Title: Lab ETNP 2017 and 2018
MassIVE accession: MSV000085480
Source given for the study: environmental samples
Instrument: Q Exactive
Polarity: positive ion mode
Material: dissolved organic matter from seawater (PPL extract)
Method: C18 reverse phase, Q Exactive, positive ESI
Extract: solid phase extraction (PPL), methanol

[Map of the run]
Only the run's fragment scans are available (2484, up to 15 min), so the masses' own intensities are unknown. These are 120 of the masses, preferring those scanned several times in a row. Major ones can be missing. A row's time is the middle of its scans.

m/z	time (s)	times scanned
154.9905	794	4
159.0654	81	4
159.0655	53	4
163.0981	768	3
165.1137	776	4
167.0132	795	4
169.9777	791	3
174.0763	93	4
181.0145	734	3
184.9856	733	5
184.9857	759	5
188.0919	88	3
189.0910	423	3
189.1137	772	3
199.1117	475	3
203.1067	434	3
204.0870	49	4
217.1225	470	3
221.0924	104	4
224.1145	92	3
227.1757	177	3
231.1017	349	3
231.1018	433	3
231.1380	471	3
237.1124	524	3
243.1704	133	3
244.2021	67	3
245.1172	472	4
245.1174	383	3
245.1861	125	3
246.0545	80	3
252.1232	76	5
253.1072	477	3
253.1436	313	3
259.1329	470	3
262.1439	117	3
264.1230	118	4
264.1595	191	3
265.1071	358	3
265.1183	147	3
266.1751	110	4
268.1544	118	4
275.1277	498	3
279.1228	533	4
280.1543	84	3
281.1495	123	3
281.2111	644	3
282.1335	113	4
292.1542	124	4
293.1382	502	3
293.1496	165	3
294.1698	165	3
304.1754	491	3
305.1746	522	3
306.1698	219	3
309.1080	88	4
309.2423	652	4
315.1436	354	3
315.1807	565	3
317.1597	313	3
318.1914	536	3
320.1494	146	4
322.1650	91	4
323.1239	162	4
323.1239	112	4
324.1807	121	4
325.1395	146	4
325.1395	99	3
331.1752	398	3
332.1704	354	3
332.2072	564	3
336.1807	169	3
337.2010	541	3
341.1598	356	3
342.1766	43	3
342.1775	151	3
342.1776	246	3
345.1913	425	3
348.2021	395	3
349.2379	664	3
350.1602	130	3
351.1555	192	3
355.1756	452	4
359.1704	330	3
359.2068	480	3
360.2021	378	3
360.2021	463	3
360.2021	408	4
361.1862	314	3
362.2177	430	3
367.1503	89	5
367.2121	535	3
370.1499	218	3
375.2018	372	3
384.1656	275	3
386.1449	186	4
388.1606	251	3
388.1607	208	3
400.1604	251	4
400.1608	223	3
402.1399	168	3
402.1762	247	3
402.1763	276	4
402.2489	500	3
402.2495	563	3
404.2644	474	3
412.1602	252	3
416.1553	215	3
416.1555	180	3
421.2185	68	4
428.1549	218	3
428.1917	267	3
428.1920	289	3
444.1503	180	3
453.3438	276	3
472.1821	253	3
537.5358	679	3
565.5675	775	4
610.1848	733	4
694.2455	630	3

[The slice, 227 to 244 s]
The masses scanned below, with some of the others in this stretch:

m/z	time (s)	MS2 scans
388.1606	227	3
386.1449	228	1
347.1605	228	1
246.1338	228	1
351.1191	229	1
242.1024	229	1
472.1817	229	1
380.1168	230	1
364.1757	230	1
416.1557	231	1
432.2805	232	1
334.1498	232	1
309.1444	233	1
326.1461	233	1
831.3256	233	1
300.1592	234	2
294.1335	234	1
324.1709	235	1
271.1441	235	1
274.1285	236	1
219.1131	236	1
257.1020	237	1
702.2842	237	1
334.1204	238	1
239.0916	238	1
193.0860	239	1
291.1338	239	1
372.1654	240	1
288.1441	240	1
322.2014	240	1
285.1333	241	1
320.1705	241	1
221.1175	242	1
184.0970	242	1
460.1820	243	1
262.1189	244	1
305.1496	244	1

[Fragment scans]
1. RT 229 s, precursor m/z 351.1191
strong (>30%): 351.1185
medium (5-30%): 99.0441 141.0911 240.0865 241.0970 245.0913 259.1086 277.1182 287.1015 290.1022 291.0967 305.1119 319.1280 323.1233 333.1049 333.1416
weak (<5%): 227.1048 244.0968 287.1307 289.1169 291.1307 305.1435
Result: [M+H]+ of C16H18N2O7; best candidate, uncertain: O=C(O)CCC(NC(Cc1c[nH]c2ccc(O)cc12)C(=O)O)C(=O)O. Confidence 0.56.
Peaks:
- 99.0441 C5H7O2+
- 141.0911 C8H13O2+
- 240.0865 C11H14NO5+
- 241.0970 C14H13N2O2+
- 244.0968 C14H14NO3+
- 245.0913 C13H13N2O3+
- 259.1086 C14H15N2O3+ loss of C2H4O4
- 277.1182 C14H17N2O4+ loss of C2H2O3
- 290.1022 C15H16NO5+ loss of CH3NO2
- 291.0967 C14H15N2O5+ loss of C2H4O2
- 323.1233 C15H19N2O6+ loss of CO
- 351.1185 C16H19N2O7+ precursor
Candidates for C16H18N2O7 [M+H]+, with the chance of each:
- O=C(O)CCC(NC(Cc1c[nH]c2ccc(O)cc12)C(=O)O)C(=O)O, p=0.56
- other, p=0.44

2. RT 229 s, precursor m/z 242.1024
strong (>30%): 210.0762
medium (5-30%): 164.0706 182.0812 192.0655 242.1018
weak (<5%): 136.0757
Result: Ion C11H16NO5+, likely [M+H]+ of C11H15NO5; structure open. Confidence 0.89.
Peaks:
- 136.0757 C8H10NO+
- 164.0706 C9H10NO2+ loss of C2H6O3
- 182.0812 C9H12NO3+ loss of C2H4O2
- 192.0655 C10H10NO3+
- 210.0762 C10H12NO4+ loss of CH4O
- 242.1018 C11H16NO5+ precursor

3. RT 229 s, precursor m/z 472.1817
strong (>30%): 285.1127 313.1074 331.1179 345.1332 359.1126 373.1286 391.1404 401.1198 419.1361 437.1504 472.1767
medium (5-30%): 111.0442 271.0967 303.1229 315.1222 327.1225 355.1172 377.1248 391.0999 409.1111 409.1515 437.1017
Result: Ion C21H30NO11+, likely [M+NH4]+ of C21H26O11; structure open. Confidence 0.95.
Peaks:
- 111.0442 C6H7O2+
- 303.1229 C17H19O5+
- 313.1074 C18H17O5+
- 315.1222 C18H19O5+
- 327.1225 C19H19O5+
- 331.1179 C18H19O6+
- 345.1332 C19H21O6+
- 355.1172 C20H19O6+
- 359.1126 C19H19O7+
- 373.1286 C20H21O7+
- 391.1404 C20H23O8+
- 472.1767 C21H30NO11+ precursor

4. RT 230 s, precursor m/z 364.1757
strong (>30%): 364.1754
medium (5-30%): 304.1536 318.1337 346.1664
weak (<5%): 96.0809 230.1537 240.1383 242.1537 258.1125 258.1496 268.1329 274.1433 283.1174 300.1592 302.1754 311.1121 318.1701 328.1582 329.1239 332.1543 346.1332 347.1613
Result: Ion C19H26NO6+, likely [M+H]+ of C19H25NO6; structure open. Confidence 0.81.
Peaks:
- 96.0809 C6H10N+
- 230.1537 C15H20NO+
- 240.1383 C16H18NO+
- 242.1537 C16H20NO+
- 258.1125 C15H16NO3+
- 258.1496 C16H20NO2+
- 268.1329 C17H18NO2+
- 274.1433 C16H20NO3+ loss of C3H6O3
- 283.1174 C14H19O6+ loss of C5H7N
- 300.1592 C18H22NO3+ loss of CH2O2 + H2O
- 302.1754 C18H24NO3+ loss of CH2O3
- 304.1536 C17H22NO4+ loss of C2H4O2
- 318.1337 C17H20NO5+ loss of C2H6O
- 318.1701 C18H24NO4+ loss of CH2O2
- 364.1754 C19H26NO6+ precursor

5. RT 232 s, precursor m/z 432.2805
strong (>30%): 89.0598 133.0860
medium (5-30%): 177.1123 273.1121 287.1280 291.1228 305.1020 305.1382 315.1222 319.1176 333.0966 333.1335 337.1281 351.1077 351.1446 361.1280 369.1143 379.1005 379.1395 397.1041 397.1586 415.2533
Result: Likely Nonaethylene glycol, OCCOCCOCCOCCOCCOCCOCCOCCOCCO or a close isomer (C18H38O10, [M+NH4]+). Confidence 0.82. Likely class: Organooxygen compounds.
Peaks:
- 89.0598 C4H9O2+
- 133.0860 C6H13O3+
- 177.1123 C8H17O4+
- 415.2533 C18H39O10+ loss of NH3
Candidates for C18H38O10 [M+NH4]+, with the chance of each:
- Nonaethylene glycol, OCCOCCOCCOCCOCCOCCOCCOCCOCCO, p=0.45
- other, p=0.55

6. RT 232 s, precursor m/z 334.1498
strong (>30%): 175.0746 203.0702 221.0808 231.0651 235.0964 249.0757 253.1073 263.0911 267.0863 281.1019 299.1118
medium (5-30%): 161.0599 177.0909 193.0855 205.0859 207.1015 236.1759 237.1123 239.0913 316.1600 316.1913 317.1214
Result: Best ion formula, uncertain: C14H24NO8+. Confidence 0.87.
Peaks:
- 161.0599 C10H9O2+
- 175.0746 C11H11O2+
- 177.0909 C11H13O2+
- 193.0855 C11H13O3+
- 203.0702 C12H11O3+
- 205.0859 C12H13O3+
- 207.1015 C12H15O3+
- 221.0808 C12H13O4+
- 231.0651 C13H11O4+
- 235.0964 C13H15O4+
- 237.1123 C13H17O4+
- 239.0913 C12H15O5+
- 249.0757 C13H13O5+
- 253.1073 C13H17O5+
- 263.0911 C14H15O5+
- 267.0863 C13H15O6+
- 281.1019 C14H17O6+ loss of 2 H2O + NH3
- 299.1118 C14H19O7+ loss of H2O + NH3

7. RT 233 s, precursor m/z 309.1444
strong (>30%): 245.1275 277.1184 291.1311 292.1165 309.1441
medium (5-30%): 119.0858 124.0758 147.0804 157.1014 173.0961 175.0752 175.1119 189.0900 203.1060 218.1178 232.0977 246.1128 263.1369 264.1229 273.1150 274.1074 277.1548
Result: Composition C15H21N2O5+; not identified further. Confidence 0.99.
Peaks:
- 119.0858 C9H11+
- 124.0758 C7H10NO+
- 147.0804 C10H11O+
- 157.1014 C12H13+
- 173.0961 C12H13O+
- 175.0752 C11H11O2+
- 175.1119 C12H15O+
- 203.1060 C13H15O2+
- 218.1178 C13H16NO2+ loss of C2H5NO3
- 232.0977 C13H14NO3+ loss of C2H7NO2
- 246.1128 C14H16NO3+ loss of CH5NO2
- 264.1229 C14H18NO4+ loss of CH3NO
- 274.1074 C15H16NO4+ loss of H2O + NH3
- 277.1184 C14H17N2O4+ loss of CH4O
- 309.1441 C15H21N2O5+ precursor

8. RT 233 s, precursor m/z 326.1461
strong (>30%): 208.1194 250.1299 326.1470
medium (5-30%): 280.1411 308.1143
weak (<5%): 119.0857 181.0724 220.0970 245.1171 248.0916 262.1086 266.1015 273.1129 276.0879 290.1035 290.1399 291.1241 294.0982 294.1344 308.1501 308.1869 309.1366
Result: Losses from the precursor: CH2O2 to 280.1411. Fragments with one fitting formula: 119.0857 C9H11+.

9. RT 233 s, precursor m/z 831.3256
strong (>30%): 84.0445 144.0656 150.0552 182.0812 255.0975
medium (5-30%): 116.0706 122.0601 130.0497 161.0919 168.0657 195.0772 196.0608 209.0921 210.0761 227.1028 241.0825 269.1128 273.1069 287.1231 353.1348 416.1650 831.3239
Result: Best ion formula, uncertain: C34H51N6O18+. Confidence 0.52.
Peaks:
- 84.0445 C4H6NO+
- 116.0706 C5H10NO2+
- 122.0601 C7H8NO+
- 130.0497 C5H8NO3+
- 144.0656 C6H10NO3+
- 150.0552 C8H8NO2+
- 161.0919 C6H13N2O3+
- 168.0657 C8H10NO3+
- 182.0812 C9H12NO3+
- 195.0772 C9H11N2O3+
- 196.0608 C9H10NO4+
- 209.0921 C10H13N2O3+
- 210.0761 C10H12NO4+
- 227.1028 C10H15N2O4+
- 255.0975 C11H15N2O5+
- 269.1128 C12H17N2O5+
- 273.1069 C9H15N5O5+•
- 287.1231 C12H19N2O6+
- 831.3239 C34H51N6O18+ precursor

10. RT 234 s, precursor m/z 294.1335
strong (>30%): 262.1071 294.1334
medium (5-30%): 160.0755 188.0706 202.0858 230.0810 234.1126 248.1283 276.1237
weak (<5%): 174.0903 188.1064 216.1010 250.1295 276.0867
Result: Ion C15H20NO5+, likely [M+H]+ of C15H19NO5; structure open. Confidence 0.89.
Peaks:
- 160.0755 C10H10NO+
- 188.0706 C11H10NO2+
- 188.1064 C12H14NO+
- 202.0858 C12H12NO2+ loss of C3H8O3
- 230.0810 C13H12NO3+
- 234.1126 C13H16NO3+ loss of C2H4O2
- 248.1283 C14H18NO3+ loss of CH2O2
- 262.1071 C14H16NO4+ loss of CH4O
- 276.1237 C15H18NO4+ loss of H2O
- 294.1334 C15H20NO5+ precursor

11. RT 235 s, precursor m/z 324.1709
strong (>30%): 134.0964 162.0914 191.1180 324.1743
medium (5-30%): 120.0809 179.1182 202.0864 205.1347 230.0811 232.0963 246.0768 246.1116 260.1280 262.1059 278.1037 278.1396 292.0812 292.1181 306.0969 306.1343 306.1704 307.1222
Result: Fragments with one fitting formula: 134.0964 C9H12N+, 120.0809 C8H10N+. Ranked ion formulas (unconfirmed): C19H22N3O2+ 0.18.

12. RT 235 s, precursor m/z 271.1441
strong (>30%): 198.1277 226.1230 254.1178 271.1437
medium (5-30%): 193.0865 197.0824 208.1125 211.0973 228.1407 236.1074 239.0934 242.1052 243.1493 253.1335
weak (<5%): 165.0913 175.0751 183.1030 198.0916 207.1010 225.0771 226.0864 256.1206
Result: Ion C16H19N2O2+, likely [M+H]+ of C16H18N2O2; structure open. Confidence 0.88.
Peaks:
- 165.0913 C10H13O2+
- 175.0751 C11H11O2+ loss of C5H8N2
- 198.0916 C13H12NO+ loss of C3H7NO
- 198.1277 C14H16N+ loss of C2H3NO2
- 208.1125 C15H14N+ loss of CH5NO2
- 226.0864 C14H12NO2+ loss of C2H7N
- 226.1230 C15H16NO+ loss of CH3NO
- 236.1074 C16H14NO+ loss of H2O + NH3
- 242.1052 C14H14N2O2+•
- 243.1493 C15H19N2O+ loss of CO
- 253.1335 C16H17N2O+ loss of H2O
- 254.1178 C16H16NO2+ loss of NH3
- 271.1437 C16H19N2O2+ precursor

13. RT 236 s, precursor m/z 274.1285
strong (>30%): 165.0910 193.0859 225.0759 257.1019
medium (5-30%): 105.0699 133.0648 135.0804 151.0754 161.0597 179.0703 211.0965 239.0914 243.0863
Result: Ion C12H20NO6+, likely [M+NH4]+ of C12H16O6; structure open. Confidence 0.99.
Peaks:
- 105.0699 C8H9+
- 133.0648 C9H9O+
- 135.0804 C9H11O+
- 151.0754 C9H11O2+
- 161.0597 C10H9O2+
- 165.0910 C10H13O2+
- 179.0703 C10H11O3+
- 193.0859 C11H13O3+
- 211.0965 C11H15O4+ loss of CH5NO2
- 225.0759 C11H13O5+
- 239.0914 C12H15O5+ loss of H2O + NH3
- 243.0863 C11H15O6+ loss of CH5N
- 257.1019 C12H17O6+ loss of NH3

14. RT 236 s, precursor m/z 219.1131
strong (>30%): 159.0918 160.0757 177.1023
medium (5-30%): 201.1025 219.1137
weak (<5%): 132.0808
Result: Ion C12H15N2O2+, likely [M+H]+ of C12H14N2O2; structure open. Confidence 1.00.
Peaks:
- 132.0808 C9H10N+ loss of C3H5NO2
- 159.0918 C10H11N2+ loss of C2H4O2
- 160.0757 C10H10NO+ loss of C2H5NO
- 177.1023 C10H13N2O+ loss of C2H2O
- 201.1025 C12H13N2O+ loss of H2O
- 219.1137 C12H15N2O2+ precursor
Candidates for C12H14N2O2 [M+H]+, with the chance of each:
- N-Acetylserotonin, CC(=O)NCCc1c[nH]c2ccc(O)cc12, p=0.11
- 3a-acetoxyl-1,2,3,3a,8,8a-hexahydropyrrolo-[2,3-b]indol, CC(=O)OC12CCNC1Nc1ccccc12, p=0.03
- other, p=0.86

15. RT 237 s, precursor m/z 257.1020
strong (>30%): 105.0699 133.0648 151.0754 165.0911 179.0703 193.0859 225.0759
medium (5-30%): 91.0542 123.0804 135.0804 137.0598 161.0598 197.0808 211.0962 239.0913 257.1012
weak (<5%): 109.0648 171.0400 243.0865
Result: Appears at about the same time as scan 13, and together they fit one molecule, C12H16O6, as [M+NH4]+ there and [M+H]+ here. That would make the ion C12H17O6+.
Peaks:
- 91.0542 C7H7+
- 105.0699 C8H9+
- 109.0648 C7H9O+
- 123.0804 C8H11O+
- 133.0648 C9H9O+
- 135.0804 C9H11O+
- 137.0598 C8H9O2+
- 151.0754 C9H11O2+
- 161.0598 C10H9O2+
- 165.0911 C10H13O2+ loss of C2H4O4
- 179.0703 C10H11O3+ loss of C2H6O3
- 193.0859 C11H13O3+ loss of CH2O2 + H2O
- 197.0808 C10H13O4+ loss of C2H4O2
- 211.0962 C11H15O4+ loss of CH2O2
- 225.0759 C11H13O5+ loss of CH4O
- 239.0913 C12H15O5+ loss of H2O
- 243.0865 C11H15O6+ loss of CH2
- 257.1012 C12H17O6+ precursor

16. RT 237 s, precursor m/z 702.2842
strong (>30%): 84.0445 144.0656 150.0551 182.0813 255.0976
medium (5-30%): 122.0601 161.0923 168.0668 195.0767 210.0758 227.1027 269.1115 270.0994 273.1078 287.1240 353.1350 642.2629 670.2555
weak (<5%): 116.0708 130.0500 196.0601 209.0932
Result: Best ion formula, uncertain: C29H44N5O15+. Confidence 0.75.
Peaks:
- 84.0445 C4H6NO+
- 116.0708 C5H10NO2+
- 122.0601 C7H8NO+
- 130.0500 C5H8NO3+
- 144.0656 C6H10NO3+
- 150.0551 C8H8NO2+
- 161.0923 C6H13N2O3+
- 182.0813 C9H12NO3+
- 195.0767 C9H11N2O3+
- 196.0601 C9H10NO4+
- 209.0932 C10H13N2O3+
- 210.0758 C10H12NO4+
- 227.1027 C10H15N2O4+
- 255.0976 C11H15N2O5+
- 270.0994 C13H12N5O2+
- 273.1078 C11H17N2O6+
- 287.1240 C12H19N2O6+
- 353.1350 C16H21N2O7+
- 642.2629 C27H40N5O13+ loss of C2H4O2
- 670.2555 C28H40N5O14+ loss of CH4O

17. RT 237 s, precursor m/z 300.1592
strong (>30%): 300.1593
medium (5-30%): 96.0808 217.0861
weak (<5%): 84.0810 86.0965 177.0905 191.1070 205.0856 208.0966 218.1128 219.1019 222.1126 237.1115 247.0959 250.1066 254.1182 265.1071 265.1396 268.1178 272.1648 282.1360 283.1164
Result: Composition C18H22NO3+; not identified further. Confidence 0.99.
Peaks:
- 84.0810 C5H10N+
- 86.0965 C5H12N+
- 96.0808 C6H10N+
- 177.0905 C11H13O2+
- 191.1070 C12H15O2+
- 205.0856 C12H13O3+ loss of C6H9N
- 208.0966 C11H14NO3+ loss of C7H8
- 217.0861 C13H13O3+ loss of C5H9N
- 219.1019 C13H15O3+ loss of C5H7N
- 222.1126 C12H16NO3+ loss of C6H6
- 254.1182 C16H16NO2+ loss of C2H6O
- 272.1648 C17H22NO2+ loss of CO
- 300.1593 C18H22NO3+ precursor

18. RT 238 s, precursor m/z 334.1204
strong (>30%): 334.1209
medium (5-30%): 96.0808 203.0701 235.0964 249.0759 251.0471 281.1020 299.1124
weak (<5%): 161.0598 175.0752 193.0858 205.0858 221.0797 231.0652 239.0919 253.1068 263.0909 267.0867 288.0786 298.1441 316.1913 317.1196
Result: Likely calcium adduct ion: CaC15H22N2O4+. Confidence 0.63.

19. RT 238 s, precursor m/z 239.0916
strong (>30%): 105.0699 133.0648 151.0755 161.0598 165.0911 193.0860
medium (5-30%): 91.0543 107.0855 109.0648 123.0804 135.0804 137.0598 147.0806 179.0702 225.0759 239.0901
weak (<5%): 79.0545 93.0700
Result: Elutes with scan 13, and the two masses fit one molecule, C12H16O6, as [M+NH4]+ there and [M+H-H2O]+ here. So this ion is probably C12H15O5+.
Peaks:
- 79.0545 C6H7+
- 91.0543 C7H7+
- 93.0700 C7H9+
- 105.0699 C8H9+
- 107.0855 C8H11+
- 109.0648 C7H9O+
- 123.0804 C8H11O+
- 133.0648 C9H9O+
- 135.0804 C9H11O+
- 137.0598 C8H9O2+
- 147.0806 C10H11O+ loss of C2H4O4
- 151.0755 C9H11O2+ loss of C3H4O3
- 161.0598 C10H9O2+ loss of C2H6O3
- 165.0911 C10H13O2+ loss of C2H2O3
- 179.0702 C10H11O3+ loss of C2H4O2
- 193.0860 C11H13O3+ loss of CH2O2
- 225.0759 C11H13O5+ loss of CH2
- 239.0901 C12H15O5+ precursor

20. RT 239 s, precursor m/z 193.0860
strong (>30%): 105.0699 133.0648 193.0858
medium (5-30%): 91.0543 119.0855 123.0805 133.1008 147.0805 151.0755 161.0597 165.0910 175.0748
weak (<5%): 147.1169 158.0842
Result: Composition C11H13O3+; not identified further. Confidence 1.00.
Peaks:
- 91.0543 C7H7+
- 105.0699 C8H9+ loss of C3H4O3
- 119.0855 C9H11+ loss of C2H2O3
- 123.0805 C8H11O+ loss of C3H2O2
- 133.0648 C9H9O+ loss of C2H4O2
- 147.0805 C10H11O+ loss of CH2O2
- 151.0755 C9H11O2+ loss of C2H2O
- 161.0597 C10H9O2+ loss of CH4O
- 165.0910 C10H13O2+ loss of CO
- 175.0748 C11H11O2+ loss of H2O
- 193.0858 C11H13O3+ precursor

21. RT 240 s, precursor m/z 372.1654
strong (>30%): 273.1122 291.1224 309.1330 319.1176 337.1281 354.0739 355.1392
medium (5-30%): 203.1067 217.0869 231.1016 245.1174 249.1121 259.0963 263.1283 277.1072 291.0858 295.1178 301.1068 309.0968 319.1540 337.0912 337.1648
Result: Ion C17H26NO8+, likely [M+NH4]+ of C17H22O8; structure open. Confidence 0.95.
Peaks:
- 203.1067 C13H15O2+
- 231.1016 C14H15O3+
- 245.1174 C15H17O3+
- 249.1121 C14H17O4+
- 259.0963 C15H15O4+
- 263.1283 C15H19O4+
- 273.1122 C16H17O4+
- 277.1072 C15H17O5+
- 291.0858 C15H15O6+
- 291.1224 C16H19O5+
- 295.1178 C15H19O6+ loss of C2H7NO2
- 301.1068 C17H17O5+
- 309.0968 C15H17O7+
- 309.1330 C16H21O6+ loss of CH5NO2
- 319.1176 C17H19O6+ loss of 2 H2O + NH3
- 337.1281 C17H21O7+ loss of H2O + NH3
- 355.1392 C17H23O8+ loss of NH3

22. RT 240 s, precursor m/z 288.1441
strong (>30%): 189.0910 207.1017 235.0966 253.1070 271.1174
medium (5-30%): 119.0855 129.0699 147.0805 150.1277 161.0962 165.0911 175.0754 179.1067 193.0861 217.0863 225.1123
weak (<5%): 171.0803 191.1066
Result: Ion C13H22NO6+, likely [M+NH4]+ of C13H18O6; structure open. Confidence 0.97.
Peaks:
- 119.0855 C9H11+
- 129.0699 C10H9+
- 147.0805 C10H11O+
- 150.1277 C10H16N+
- 161.0962 C11H13O+
- 165.0911 C10H13O2+
- 171.0803 C12H11O+
- 175.0754 C11H11O2+
- 179.1067 C11H15O2+
- 189.0910 C12H13O2+
- 191.1066 C12H15O2+
- 193.0861 C11H13O3+
- 207.1017 C12H15O3+
- 217.0863 C13H13O3+
- 225.1123 C12H17O4+ loss of CH5NO2
- 235.0966 C13H15O4+ loss of 2 H2O + NH3
- 253.1070 C13H17O5+ loss of H2O + NH3
- 271.1174 C13H19O6+ loss of NH3

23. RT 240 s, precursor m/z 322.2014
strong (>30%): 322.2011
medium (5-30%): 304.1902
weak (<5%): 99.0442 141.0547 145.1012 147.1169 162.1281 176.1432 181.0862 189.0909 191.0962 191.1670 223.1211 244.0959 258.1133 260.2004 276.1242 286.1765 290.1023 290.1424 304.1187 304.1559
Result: Composition C18H28NO4+; not identified further. Confidence 0.99.
Peaks:
- 99.0442 C5H7O2+
- 141.0547 C7H9O3+
- 145.1012 C11H13+
- 147.1169 C11H15+
- 162.1281 C11H16N+
- 176.1432 C12H18N+
- 181.0862 C10H13O3+
- 189.0909 C12H13O2+
- 191.1670 C13H21N+•
- 260.2004 C17H26NO+ loss of CH2O3
- 304.1902 C18H26NO3+ loss of H2O
- 322.2011 C18H28NO4+ precursor

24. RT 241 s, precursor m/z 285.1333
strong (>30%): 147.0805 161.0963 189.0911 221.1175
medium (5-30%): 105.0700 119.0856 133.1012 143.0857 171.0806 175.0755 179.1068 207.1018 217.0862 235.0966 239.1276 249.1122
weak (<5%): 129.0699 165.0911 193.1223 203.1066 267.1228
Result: Composition C14H21O6+; not identified further. Confidence 1.00.
Peaks:
- 105.0700 C8H9+
- 119.0856 C9H11+
- 129.0699 C10H9+
- 133.1012 C10H13+
- 143.0857 C11H11+
- 147.0805 C10H11O+
- 161.0963 C11H13O+
- 165.0911 C10H13O2+
- 171.0806 C12H11O+
- 175.0755 C11H11O2+
- 179.1068 C11H15O2+
- 189.0911 C12H13O2+
- 193.1223 C12H17O2+ loss of C2H4O4
- 203.1066 C13H15O2+
- 207.1018 C12H15O3+ loss of C2H6O3
- 217.0862 C13H13O3+
- 221.1175 C13H17O3+ loss of CH2O2 + H2O
- 235.0966 C13H15O4+
- 239.1276 C13H19O4+ loss of CH2O2
- 249.1122 C14H17O4+ loss of 2 H2O
- 267.1228 C14H19O5+ loss of H2O

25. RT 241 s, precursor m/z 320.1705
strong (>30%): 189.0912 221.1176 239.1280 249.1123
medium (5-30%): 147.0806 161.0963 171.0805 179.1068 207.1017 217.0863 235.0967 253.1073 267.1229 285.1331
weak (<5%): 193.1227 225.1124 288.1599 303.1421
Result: Ion C14H26NO7+, likely [M+NH4]+ of C14H22O7; structure open. Confidence 0.99.
Peaks:
- 147.0806 C10H11O+
- 161.0963 C11H13O+
- 171.0805 C12H11O+
- 179.1068 C11H15O2+
- 189.0912 C12H13O2+
- 193.1227 C12H17O2+
- 207.1017 C12H15O3+
- 217.0863 C13H13O3+
- 221.1176 C13H17O3+
- 225.1124 C12H17O4+
- 235.0967 C13H15O4+
- 239.1280 C13H19O4+
- 249.1123 C14H17O4+
- 253.1073 C13H17O5+
- 267.1229 C14H19O5+ loss of 2 H2O + NH3
- 285.1331 C14H21O6+ loss of H2O + NH3

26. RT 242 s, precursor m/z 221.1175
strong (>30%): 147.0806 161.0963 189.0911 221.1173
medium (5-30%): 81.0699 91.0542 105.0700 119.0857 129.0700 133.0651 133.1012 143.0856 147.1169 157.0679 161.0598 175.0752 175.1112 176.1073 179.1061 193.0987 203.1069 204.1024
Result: Composition C13H17O3+; not identified further. Confidence 1.00.
Peaks:
- 81.0699 C6H9+
- 91.0542 C7H7+
- 105.0700 C8H9+
- 119.0857 C9H11+
- 129.0700 C10H9+ loss of C3H8O3
- 133.0651 C9H9O+ loss of C4H8O2
- 133.1012 C10H13+ loss of C3H4O3
- 143.0856 C11H11+ loss of C2H6O3
- 147.0806 C10H11O+ loss of C3H6O2
- 147.1169 C11H15+ loss of C2H2O3
- 161.0598 C10H9O2+ loss of C3H8O
- 161.0963 C11H13O+ loss of C2H4O2
- 175.0752 C11H11O2+ loss of C2H6O
- 175.1112 C12H15O+ loss of CH2O2
- 179.1061 C11H15O2+ loss of C2H2O
- 189.0911 C12H13O2+ loss of CH4O
- 203.1069 C13H15O2+ loss of H2O
- 221.1173 C13H17O3+ precursor

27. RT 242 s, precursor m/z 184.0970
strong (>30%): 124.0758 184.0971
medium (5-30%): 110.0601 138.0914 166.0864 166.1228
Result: Composition C9H14NO3+; not identified further. Confidence 1.00.
Peaks:
- 110.0601 C6H8NO+ loss of C3H6O2
- 124.0758 C7H10NO+ loss of C2H4O2
- 138.0914 C8H12NO+ loss of CH2O2
- 166.0864 C9H12NO2+ loss of H2O
- 184.0971 C9H14NO3+ precursor

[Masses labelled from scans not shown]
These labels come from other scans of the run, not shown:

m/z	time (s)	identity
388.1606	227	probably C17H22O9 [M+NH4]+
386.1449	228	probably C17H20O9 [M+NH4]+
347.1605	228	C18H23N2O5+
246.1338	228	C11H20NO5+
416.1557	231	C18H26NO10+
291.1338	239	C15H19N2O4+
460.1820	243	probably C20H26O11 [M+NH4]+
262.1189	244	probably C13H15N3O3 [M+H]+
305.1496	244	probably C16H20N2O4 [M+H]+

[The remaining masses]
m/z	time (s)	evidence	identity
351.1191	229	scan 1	tentatively O=C(O)CCC(NC(Cc1c[nH]c2ccc(O)cc12)C(=O)O)C(=O)O, C16H18N2O7 [M+H]+
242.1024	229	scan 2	probably C11H15NO5 [M+H]+
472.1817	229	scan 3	probably C21H26O11 [M+NH4]+
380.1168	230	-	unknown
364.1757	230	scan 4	probably C19H25NO6 [M+H]+
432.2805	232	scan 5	likely Nonaethylene glycol or an isomer, C18H38O10 [M+NH4]+, usually a lab contaminant
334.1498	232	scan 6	tentatively C14H24NO8+
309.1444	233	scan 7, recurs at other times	C15H21N2O5+ (perhaps background, or a peak's tail)
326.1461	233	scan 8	unknown
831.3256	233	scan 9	tentatively C34H51N6O18+
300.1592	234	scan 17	C18H22NO3+
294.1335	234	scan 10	probably C15H19NO5 [M+H]+
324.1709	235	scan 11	unknown
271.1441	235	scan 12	probably C16H18N2O2 [M+H]+
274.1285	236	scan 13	probably C12H16O6 [M+NH4]+
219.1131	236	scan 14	probably C12H14N2O2 [M+H]+
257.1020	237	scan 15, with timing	probably [M+H]+ of the molecule that gives 274.1285 (C12H16O6)
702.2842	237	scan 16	tentatively C29H44N5O15+
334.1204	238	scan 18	probably a calcium adduct ion
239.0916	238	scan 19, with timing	probably [M+H-H2O]+ of the molecule that gives 274.1285 (C12H16O6)
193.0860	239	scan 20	C11H13O3+
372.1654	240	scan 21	probably C17H22O8 [M+NH4]+
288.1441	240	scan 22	probably C13H18O6 [M+NH4]+
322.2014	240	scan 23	C18H28NO4+
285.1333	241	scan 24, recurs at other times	C14H21O6+ (perhaps background, or a peak's tail)
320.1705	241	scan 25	probably C14H22O7 [M+NH4]+
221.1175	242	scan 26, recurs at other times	C13H17O3+ (perhaps background, or a peak's tail)
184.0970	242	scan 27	C9H14NO3+

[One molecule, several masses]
- At 236 s, 3 masses probably come from one molecule, C12H16O6: 274.1285 [M+NH4]+, 257.1020 [M+H]+ and 239.0916 [M+H-H2O]+.